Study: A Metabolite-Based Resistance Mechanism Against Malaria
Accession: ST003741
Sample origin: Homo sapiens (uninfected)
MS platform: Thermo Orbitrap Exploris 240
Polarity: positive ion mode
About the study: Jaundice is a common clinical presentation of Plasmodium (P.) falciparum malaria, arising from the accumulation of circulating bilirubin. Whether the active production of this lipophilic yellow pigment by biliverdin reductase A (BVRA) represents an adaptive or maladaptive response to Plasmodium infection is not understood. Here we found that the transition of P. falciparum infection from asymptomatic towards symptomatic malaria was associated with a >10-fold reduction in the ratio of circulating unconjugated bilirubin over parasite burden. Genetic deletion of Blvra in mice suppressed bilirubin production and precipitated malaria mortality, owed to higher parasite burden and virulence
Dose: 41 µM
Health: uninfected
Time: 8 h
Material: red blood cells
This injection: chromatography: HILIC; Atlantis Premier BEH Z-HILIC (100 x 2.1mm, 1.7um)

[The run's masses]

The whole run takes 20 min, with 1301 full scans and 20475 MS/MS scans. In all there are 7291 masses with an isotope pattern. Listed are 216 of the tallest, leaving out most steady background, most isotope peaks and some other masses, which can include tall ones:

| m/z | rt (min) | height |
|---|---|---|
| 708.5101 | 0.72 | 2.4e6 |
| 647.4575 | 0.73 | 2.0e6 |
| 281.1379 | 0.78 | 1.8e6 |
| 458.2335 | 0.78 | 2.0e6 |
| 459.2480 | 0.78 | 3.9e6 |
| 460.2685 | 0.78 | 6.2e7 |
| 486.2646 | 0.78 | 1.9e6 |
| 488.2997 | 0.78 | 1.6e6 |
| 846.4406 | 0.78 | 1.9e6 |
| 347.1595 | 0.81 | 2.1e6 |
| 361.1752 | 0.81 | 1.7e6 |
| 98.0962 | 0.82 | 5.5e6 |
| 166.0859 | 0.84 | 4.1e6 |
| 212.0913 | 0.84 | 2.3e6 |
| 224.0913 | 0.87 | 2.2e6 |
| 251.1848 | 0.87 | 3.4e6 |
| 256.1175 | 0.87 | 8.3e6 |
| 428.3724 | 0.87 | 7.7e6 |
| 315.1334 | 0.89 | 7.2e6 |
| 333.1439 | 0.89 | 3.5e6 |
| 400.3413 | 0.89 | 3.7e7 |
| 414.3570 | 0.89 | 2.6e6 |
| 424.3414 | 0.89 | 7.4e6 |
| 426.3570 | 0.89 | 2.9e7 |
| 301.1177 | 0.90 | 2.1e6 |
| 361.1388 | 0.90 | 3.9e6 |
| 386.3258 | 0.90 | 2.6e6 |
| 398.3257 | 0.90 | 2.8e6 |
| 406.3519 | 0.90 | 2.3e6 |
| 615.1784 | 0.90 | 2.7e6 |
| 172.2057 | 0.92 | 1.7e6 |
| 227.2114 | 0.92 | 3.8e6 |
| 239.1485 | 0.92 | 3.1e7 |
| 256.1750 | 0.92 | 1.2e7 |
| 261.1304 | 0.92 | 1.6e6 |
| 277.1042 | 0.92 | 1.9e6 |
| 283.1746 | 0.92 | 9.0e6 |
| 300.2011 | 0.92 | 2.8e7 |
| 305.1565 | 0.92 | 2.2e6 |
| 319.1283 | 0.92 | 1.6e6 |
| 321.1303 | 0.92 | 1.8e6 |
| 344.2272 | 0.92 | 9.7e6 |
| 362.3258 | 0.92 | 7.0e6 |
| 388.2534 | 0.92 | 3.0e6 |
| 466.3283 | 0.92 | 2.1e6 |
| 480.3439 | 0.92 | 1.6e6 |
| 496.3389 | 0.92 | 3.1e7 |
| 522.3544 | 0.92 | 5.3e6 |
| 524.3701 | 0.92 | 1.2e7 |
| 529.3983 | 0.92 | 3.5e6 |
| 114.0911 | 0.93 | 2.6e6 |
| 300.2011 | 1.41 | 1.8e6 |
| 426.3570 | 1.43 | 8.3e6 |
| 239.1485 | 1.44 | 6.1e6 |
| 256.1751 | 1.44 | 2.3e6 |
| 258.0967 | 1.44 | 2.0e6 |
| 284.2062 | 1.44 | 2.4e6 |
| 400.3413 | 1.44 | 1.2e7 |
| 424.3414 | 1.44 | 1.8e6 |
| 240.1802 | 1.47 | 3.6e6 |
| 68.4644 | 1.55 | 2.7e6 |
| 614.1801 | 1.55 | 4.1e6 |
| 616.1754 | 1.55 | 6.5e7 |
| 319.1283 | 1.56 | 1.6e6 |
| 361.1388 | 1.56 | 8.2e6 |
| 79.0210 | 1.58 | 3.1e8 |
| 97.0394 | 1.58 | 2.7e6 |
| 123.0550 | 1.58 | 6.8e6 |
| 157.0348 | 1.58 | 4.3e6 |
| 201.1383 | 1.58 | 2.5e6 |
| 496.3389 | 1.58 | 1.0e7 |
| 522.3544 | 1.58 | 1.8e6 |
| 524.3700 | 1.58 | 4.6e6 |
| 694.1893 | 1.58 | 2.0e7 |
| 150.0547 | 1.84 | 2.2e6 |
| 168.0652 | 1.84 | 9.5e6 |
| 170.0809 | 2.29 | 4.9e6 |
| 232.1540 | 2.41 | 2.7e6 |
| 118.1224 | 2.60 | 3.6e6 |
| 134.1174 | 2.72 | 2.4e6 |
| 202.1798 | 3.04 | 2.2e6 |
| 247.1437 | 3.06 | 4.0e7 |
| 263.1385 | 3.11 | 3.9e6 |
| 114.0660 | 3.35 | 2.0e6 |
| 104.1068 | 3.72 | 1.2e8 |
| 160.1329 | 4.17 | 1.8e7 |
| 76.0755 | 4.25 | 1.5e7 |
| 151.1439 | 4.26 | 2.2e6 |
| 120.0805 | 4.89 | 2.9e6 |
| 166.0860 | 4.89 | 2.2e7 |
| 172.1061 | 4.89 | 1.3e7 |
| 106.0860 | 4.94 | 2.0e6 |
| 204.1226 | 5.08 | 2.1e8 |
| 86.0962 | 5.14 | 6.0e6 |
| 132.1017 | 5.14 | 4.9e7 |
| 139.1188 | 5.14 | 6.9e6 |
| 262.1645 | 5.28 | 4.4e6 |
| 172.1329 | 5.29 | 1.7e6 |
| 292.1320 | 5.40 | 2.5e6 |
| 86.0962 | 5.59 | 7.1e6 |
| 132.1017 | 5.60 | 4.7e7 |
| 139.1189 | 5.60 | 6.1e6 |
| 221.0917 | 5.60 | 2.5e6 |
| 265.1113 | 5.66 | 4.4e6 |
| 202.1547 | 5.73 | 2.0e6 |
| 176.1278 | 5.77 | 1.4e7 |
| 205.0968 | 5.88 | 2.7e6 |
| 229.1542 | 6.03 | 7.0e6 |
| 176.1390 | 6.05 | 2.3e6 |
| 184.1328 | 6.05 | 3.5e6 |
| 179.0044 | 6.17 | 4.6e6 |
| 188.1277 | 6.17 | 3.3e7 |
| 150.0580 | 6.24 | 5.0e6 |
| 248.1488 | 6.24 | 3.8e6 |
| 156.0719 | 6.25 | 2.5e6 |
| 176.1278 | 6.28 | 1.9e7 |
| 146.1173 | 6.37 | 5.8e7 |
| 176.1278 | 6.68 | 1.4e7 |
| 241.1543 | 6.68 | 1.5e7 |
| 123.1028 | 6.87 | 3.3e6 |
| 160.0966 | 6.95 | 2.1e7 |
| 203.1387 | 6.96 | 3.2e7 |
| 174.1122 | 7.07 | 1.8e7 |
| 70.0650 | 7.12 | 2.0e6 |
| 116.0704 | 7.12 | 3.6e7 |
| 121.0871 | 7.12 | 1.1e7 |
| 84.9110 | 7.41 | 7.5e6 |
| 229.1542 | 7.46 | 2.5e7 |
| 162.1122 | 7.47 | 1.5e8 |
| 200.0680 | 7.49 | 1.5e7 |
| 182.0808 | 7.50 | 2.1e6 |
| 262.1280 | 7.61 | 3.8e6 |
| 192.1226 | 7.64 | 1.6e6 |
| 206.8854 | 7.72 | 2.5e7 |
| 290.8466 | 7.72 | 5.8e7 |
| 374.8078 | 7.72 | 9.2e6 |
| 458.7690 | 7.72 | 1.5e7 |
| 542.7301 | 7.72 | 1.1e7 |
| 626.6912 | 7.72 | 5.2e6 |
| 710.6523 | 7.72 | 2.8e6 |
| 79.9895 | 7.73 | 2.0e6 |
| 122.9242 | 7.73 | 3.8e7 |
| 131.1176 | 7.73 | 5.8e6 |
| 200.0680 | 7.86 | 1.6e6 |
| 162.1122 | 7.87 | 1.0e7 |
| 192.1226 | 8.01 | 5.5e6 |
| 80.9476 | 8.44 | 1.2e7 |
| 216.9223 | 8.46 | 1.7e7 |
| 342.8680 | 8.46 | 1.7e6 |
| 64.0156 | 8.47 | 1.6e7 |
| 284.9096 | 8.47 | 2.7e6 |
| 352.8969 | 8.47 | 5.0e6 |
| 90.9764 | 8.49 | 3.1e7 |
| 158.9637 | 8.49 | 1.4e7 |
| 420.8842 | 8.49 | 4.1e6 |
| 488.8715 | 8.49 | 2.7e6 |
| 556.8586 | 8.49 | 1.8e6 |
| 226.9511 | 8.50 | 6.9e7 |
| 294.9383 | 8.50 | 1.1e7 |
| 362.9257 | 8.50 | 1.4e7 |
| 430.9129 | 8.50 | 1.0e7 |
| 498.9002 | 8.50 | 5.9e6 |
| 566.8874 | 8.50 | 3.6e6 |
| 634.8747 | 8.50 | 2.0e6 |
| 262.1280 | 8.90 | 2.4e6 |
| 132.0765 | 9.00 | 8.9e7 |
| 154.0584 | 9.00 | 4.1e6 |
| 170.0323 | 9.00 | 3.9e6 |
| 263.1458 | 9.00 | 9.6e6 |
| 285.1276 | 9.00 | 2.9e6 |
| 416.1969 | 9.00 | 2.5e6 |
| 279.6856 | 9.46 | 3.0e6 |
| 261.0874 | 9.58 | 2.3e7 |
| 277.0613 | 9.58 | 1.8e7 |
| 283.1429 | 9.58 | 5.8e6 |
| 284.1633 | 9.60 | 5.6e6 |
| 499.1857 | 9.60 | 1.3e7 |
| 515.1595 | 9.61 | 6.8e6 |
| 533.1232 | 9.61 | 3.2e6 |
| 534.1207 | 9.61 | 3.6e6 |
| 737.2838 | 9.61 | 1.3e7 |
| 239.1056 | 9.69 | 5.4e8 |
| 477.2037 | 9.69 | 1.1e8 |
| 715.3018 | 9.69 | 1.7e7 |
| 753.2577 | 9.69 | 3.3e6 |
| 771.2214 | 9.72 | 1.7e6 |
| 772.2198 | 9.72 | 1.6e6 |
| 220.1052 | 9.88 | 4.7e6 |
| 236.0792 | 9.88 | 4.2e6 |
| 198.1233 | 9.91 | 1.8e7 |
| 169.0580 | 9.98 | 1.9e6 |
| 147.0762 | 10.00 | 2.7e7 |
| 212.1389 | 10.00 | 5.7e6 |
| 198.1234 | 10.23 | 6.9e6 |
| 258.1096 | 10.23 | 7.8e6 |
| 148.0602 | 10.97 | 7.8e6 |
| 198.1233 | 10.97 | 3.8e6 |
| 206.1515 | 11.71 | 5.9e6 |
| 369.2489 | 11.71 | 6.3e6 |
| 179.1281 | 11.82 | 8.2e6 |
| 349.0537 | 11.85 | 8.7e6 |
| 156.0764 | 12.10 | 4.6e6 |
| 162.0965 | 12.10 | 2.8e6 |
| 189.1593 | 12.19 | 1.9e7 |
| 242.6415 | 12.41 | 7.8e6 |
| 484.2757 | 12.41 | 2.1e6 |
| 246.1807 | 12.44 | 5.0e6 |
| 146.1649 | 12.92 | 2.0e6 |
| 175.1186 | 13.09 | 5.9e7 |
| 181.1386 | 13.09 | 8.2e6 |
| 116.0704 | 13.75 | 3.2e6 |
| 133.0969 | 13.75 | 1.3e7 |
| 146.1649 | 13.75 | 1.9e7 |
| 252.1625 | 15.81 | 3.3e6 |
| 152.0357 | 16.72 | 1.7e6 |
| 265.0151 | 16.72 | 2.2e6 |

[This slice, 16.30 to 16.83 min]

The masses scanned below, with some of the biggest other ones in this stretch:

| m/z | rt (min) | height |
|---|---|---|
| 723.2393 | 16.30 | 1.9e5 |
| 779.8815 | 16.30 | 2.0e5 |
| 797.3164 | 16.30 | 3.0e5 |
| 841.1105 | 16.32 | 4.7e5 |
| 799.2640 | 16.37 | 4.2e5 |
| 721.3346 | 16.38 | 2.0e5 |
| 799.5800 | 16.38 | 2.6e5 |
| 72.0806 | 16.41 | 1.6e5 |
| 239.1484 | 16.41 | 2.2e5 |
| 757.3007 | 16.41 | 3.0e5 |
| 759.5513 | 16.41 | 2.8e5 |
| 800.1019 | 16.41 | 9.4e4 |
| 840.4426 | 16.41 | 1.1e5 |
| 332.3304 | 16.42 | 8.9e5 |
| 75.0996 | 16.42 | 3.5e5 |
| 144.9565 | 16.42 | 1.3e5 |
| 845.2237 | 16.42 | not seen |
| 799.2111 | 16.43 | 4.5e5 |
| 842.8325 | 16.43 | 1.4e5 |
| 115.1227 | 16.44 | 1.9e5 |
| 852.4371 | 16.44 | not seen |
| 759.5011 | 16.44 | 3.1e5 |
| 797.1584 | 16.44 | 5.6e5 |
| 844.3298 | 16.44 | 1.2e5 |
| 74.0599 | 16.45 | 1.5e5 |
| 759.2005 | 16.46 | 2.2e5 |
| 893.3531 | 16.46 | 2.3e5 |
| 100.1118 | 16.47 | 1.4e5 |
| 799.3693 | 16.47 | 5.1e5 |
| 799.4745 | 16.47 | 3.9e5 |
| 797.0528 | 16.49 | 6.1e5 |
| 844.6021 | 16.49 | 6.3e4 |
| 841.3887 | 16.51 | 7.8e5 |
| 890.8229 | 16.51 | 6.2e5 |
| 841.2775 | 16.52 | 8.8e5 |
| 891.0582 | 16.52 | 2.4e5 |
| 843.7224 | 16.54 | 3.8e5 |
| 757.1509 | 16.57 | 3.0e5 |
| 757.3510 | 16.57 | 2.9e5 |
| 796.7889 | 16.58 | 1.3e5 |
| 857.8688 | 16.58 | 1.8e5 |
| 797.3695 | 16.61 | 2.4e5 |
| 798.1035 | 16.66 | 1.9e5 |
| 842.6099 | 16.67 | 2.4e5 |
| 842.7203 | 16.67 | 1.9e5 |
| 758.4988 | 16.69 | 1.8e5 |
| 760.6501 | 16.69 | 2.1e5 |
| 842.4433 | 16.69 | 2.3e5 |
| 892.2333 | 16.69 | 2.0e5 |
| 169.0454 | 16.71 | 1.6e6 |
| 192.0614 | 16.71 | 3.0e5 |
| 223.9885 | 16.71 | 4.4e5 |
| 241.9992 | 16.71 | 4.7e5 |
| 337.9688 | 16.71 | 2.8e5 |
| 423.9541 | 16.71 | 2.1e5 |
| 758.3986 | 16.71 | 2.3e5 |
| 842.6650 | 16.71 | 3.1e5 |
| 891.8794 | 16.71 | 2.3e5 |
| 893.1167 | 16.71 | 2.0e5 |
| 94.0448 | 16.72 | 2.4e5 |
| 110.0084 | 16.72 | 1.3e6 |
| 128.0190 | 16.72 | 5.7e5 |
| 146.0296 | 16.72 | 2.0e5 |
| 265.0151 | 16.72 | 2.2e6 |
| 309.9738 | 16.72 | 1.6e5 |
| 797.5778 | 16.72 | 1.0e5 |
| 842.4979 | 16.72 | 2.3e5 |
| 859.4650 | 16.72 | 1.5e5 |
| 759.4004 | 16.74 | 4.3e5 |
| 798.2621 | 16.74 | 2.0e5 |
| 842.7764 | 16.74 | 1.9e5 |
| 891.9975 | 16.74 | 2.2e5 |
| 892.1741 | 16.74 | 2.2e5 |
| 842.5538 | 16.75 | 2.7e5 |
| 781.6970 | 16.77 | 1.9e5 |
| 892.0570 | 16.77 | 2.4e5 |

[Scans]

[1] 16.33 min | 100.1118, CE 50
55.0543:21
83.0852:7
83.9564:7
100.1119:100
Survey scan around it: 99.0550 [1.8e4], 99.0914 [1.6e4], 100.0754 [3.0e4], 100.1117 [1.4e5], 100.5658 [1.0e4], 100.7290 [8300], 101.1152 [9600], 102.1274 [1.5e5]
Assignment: Ion formula C6H14N+; adduct and structure open. Estimated probability 1.00.

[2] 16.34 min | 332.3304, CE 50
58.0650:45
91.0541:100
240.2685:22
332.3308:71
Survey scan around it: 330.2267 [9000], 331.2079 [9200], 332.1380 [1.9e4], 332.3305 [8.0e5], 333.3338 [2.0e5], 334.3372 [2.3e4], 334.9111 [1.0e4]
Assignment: Ion formula C23H42N+; adduct and structure open. Estimated probability 1.00. Class: Benzene and substituted derivatives.

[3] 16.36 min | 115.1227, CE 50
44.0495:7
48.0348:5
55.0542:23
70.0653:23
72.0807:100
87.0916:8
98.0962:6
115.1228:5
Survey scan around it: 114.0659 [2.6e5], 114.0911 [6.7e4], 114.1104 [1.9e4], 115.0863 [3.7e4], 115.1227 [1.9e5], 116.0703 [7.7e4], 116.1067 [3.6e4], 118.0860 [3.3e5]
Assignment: Ion C6H15N2+, likely [M+H]+ of C6H14N2; structure open. Estimated probability 0.74.
Structure candidates for C6H14N2 [M+H]+, most likely first: 2,4,5-trimethylimidazolidine, CC1NC(C)C(C)N1, p=5%; 2-methyl-1,3-diazepane, CC1NCCCCN1, p=4%; N'-ethenylbutane-1,4-diamine, C=CNCCCCN, p=4%; 2-(aziridin-1-yl)-2-methylpropan-1-amine, CC(C)(CN)N1CC1, p=3%; something else, p=84%

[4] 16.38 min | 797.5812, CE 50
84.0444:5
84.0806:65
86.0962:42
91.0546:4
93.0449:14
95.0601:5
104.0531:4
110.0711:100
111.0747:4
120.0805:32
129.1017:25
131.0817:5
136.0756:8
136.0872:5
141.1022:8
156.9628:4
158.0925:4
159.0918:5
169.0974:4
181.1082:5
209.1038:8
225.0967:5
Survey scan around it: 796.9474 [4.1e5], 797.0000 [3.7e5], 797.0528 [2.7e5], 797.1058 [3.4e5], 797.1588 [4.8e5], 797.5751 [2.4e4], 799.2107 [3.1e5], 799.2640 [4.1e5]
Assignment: Unassigned. The spectrum may be mixed.

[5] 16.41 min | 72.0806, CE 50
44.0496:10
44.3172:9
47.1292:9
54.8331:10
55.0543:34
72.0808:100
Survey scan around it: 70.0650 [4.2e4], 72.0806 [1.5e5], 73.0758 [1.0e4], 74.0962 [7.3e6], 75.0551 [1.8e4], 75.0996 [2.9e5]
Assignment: Mass differences fit NH3 to 55.0543, C2H4 to 44.0496. Ion C4H10N+, likely [M+H]+ of C4H9N; structure open. Estimated probability 0.88.
Structure candidates, most likely first: Pyrrolidine, C1CCNC1 as [M+H]+, p=22%; 1-aminobutan-2-ol, CCC(O)CN as [M+H-H2O]+, p=3%; something else, p=75%

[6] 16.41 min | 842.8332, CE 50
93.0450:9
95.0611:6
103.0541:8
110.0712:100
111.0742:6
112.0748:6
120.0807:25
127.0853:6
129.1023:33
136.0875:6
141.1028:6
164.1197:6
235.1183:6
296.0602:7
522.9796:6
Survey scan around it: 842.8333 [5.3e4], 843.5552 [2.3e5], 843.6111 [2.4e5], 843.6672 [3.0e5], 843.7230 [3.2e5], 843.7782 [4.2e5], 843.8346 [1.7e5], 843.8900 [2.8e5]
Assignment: No confident match or formula. The spectrum may be mixed.

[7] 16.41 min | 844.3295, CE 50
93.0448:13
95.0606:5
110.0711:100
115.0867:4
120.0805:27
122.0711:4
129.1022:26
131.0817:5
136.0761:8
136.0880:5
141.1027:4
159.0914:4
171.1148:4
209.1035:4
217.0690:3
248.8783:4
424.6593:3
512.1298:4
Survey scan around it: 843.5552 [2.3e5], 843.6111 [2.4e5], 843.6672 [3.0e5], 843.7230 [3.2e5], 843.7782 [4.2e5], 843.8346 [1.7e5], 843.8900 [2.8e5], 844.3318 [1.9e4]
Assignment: No annotation. The spectrum may be mixed.

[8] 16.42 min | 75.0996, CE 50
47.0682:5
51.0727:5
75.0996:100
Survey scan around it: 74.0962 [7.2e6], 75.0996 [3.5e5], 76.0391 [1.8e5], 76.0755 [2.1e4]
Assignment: Mass differences fit C2H4 to 47.0682. Ion formula C4H12N+; adduct and structure open. What was isolated is the M+1 isotope of that ion.

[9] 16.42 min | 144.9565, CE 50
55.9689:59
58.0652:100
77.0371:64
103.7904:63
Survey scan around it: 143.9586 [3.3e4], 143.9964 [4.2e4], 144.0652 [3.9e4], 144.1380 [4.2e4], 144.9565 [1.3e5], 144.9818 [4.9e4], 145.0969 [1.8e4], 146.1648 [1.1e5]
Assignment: Reads as inorganic or metal-containing ion. A better scan would help confirm this. Estimated probability 0.78.

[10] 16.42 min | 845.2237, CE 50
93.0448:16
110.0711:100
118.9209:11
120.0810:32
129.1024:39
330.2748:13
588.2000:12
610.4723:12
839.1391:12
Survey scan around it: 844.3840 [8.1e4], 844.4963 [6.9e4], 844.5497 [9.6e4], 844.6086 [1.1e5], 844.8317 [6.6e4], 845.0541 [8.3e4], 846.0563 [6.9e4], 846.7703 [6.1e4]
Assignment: No annotation.

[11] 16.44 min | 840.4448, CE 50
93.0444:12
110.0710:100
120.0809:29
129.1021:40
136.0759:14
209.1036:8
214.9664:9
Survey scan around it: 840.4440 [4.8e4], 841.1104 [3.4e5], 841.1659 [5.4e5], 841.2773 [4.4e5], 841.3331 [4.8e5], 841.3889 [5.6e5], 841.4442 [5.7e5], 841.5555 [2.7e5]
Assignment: No annotation. The spectrum may be mixed.

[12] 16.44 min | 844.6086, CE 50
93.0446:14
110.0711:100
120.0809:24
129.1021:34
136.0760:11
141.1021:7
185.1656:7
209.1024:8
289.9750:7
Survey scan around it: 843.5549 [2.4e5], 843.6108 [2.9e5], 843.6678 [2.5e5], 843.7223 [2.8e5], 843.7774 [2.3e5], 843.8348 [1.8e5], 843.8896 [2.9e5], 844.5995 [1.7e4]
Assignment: Not annotated.

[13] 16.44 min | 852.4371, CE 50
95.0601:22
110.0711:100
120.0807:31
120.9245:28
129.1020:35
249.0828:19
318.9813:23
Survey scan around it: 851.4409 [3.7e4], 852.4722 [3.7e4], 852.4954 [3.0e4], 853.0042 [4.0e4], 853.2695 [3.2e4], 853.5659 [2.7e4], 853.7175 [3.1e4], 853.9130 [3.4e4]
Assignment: Unassigned.

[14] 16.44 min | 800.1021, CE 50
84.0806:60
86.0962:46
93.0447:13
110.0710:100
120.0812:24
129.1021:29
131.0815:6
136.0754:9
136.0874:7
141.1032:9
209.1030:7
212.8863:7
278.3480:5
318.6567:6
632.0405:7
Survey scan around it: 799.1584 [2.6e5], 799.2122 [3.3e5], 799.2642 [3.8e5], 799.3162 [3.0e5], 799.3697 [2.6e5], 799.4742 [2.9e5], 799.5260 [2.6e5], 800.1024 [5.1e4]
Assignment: No annotation. The spectrum may be mixed.

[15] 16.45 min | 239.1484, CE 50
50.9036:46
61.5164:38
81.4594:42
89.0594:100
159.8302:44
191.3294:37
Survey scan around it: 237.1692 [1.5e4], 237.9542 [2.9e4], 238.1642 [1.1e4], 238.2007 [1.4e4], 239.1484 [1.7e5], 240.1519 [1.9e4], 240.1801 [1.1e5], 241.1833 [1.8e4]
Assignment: Ion C10H23O6+, likely [M+H]+ of C10H22O6; structure open. Some main peaks are unassigned, so the spectrum may be mixed.

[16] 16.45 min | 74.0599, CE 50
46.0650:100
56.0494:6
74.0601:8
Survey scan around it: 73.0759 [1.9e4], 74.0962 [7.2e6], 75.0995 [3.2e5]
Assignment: Mass differences fit CO to 46.0650. Tentatively Dimethylformamide, CN(C)C=O (C3H7NO, [M+H]+). Estimated probability 0.53. The spectrum may be mixed.
Structure candidates for C3H7NO [M+H]+, most likely first: Dimethylformamide, CN(C)C=O, p=53%; N-Methylacetamide, CNC(C)=O, p=13%; Aminoacetone, CC(=O)CN, p=4%; Propanamide, CCC(N)=O, p=3%; something else, p=27%

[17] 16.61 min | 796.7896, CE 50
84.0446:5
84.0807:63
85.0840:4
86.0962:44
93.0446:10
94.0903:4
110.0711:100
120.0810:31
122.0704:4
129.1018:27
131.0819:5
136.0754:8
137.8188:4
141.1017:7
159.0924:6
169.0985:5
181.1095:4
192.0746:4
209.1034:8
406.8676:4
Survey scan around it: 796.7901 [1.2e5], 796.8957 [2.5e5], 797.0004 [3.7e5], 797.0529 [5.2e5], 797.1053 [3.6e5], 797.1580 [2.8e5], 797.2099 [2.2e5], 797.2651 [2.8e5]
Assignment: Not annotated. The spectrum may be mixed.

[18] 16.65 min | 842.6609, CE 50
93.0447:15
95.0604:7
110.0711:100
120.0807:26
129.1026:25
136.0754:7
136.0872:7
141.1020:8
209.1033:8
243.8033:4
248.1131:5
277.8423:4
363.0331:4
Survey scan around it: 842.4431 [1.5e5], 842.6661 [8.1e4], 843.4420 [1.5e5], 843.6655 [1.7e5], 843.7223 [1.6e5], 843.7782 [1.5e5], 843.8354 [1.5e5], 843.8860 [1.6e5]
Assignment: Not annotated. The spectrum may be mixed.

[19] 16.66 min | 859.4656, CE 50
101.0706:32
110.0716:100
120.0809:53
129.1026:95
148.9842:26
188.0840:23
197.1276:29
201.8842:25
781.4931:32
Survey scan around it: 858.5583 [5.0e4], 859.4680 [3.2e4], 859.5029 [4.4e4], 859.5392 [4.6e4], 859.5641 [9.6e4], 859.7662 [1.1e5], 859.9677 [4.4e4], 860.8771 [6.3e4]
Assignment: Unassigned. The spectrum may be mixed.

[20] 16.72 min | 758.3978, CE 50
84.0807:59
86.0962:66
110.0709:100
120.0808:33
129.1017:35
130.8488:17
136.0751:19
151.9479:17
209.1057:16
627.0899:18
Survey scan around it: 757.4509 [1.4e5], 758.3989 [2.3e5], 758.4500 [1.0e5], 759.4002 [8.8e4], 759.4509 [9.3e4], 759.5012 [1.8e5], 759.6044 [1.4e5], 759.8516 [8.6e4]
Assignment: No confident match or formula. The spectrum may be mixed.

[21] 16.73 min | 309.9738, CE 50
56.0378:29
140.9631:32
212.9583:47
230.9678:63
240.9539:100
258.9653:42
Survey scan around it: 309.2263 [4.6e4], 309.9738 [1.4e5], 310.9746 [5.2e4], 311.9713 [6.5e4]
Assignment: Reads as inorganic or metal-containing ion. Estimated probability 0.80.

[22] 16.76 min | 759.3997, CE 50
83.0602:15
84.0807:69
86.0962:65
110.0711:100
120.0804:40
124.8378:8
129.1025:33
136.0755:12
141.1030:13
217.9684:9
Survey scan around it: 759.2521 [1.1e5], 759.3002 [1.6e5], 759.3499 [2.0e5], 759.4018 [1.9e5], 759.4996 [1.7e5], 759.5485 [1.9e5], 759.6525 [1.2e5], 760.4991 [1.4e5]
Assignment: Unknown. The spectrum may be mixed.

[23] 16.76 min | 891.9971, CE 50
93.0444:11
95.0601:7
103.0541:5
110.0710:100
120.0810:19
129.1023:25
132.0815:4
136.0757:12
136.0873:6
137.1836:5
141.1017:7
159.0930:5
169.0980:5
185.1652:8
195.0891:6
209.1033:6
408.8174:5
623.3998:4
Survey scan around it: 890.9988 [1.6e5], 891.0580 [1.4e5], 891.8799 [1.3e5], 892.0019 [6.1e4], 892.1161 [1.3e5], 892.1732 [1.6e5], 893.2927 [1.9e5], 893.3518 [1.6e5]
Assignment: Not annotated. The spectrum may be mixed.

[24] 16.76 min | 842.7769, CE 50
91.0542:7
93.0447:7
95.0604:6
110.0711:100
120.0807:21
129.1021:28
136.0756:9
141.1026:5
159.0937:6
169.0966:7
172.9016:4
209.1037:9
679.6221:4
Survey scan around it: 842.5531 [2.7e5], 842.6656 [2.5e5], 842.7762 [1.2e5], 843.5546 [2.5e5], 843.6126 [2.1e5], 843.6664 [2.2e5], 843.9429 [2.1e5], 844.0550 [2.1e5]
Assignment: Unknown. The spectrum may be mixed.

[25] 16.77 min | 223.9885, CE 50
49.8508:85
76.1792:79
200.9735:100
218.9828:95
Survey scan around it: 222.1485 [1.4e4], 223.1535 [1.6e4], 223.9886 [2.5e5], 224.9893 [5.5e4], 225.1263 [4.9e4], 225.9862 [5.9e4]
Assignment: Reads as inorganic or metal-containing ion. A better scan would help confirm this. Estimated probability 0.78.

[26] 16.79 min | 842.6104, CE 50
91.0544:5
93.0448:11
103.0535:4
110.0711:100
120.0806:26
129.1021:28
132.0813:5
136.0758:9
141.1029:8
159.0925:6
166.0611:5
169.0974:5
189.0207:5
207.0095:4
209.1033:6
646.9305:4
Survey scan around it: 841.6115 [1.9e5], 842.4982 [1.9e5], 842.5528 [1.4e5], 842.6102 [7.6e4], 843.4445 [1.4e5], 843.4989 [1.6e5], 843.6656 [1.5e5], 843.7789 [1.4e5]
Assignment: Not annotated. The spectrum may be mixed.

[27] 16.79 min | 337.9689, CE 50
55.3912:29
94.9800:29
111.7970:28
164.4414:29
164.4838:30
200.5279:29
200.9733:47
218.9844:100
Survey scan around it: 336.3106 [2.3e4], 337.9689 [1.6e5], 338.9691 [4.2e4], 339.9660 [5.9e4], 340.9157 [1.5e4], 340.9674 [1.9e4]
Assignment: Reads as inorganic or metal-containing ion. A better scan would help confirm this. Estimated probability 0.78.

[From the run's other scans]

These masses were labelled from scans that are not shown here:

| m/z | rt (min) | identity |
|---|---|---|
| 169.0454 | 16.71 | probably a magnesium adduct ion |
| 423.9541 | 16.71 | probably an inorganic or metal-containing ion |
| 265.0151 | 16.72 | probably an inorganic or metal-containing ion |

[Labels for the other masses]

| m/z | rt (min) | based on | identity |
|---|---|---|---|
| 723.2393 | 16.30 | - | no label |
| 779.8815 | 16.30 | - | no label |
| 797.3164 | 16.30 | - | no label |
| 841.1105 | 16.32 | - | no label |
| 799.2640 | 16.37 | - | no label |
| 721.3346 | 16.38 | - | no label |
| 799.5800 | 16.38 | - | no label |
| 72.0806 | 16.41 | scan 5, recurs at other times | probably C4H9N [M+H]+ (perhaps background, or a peak's tail) |
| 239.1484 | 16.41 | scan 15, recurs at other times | probably C10H22O6 [M+H]+ (the spectrum may be mixed) (perhaps background, or a peak's tail) |
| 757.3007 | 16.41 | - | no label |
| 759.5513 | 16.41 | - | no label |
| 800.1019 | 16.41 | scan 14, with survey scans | probably an isotope peak of 799.1055 |
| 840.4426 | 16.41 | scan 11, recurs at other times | no label (perhaps background, or a peak's tail) |
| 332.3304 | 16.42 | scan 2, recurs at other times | C23H42N+ (perhaps background, or a peak's tail) |
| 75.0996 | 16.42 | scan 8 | perhaps an isotope peak of C4H12N+ |
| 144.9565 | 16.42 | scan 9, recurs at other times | probably an inorganic or metal-containing ion (perhaps background, or a peak's tail) |
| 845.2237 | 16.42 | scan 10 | no label |
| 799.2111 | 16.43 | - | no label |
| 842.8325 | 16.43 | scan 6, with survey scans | probably an isotope peak of 842.4976 |
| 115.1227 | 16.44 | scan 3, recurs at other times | probably C6H14N2 [M+H]+ (perhaps background, or a peak's tail) |
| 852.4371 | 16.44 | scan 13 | no label |
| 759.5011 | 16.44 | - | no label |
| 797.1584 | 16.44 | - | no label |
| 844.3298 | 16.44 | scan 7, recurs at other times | no label (perhaps background, or a peak's tail) |
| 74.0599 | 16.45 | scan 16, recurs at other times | tentatively Dimethylformamide, C3H7NO [M+H]+ (the spectrum may be mixed), usually a lab contaminant (perhaps background, or a peak's tail) |
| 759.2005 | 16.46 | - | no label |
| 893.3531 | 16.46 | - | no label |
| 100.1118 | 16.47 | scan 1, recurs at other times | C6H14N+ (perhaps background, or a peak's tail) |
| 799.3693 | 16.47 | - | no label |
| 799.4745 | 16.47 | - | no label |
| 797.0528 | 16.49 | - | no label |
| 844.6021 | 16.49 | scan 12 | no label |
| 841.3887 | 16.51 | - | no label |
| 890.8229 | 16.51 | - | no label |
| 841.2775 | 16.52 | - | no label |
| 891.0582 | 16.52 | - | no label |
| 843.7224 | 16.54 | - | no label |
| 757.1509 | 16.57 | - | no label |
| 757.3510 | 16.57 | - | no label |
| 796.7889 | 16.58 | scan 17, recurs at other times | no label (perhaps background, or a peak's tail) |
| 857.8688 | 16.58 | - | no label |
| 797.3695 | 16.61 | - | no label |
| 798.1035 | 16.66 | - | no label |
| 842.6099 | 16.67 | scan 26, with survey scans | probably an isotope peak of 842.2757 |
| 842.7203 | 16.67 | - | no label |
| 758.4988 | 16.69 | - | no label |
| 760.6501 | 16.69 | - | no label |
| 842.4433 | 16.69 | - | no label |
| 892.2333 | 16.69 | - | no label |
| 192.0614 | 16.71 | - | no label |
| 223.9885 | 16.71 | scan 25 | probably an inorganic or metal-containing ion |
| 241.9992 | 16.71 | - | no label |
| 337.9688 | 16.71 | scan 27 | probably an inorganic or metal-containing ion |
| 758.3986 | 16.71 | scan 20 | no label |
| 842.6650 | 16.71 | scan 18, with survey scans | probably an isotope peak of 842.3319 |
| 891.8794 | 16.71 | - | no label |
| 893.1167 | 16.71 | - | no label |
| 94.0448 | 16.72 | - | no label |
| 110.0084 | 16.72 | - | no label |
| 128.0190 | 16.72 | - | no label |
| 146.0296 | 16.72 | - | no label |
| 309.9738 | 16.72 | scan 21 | probably an inorganic or metal-containing ion |
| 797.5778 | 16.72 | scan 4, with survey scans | probably an isotope peak of 795.5776 |
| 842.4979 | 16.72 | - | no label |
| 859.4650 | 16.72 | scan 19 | no label |
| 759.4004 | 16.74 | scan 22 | no label |
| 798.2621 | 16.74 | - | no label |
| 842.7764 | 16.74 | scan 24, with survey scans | probably an isotope peak of 842.4430 |
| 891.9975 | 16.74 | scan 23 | no label |
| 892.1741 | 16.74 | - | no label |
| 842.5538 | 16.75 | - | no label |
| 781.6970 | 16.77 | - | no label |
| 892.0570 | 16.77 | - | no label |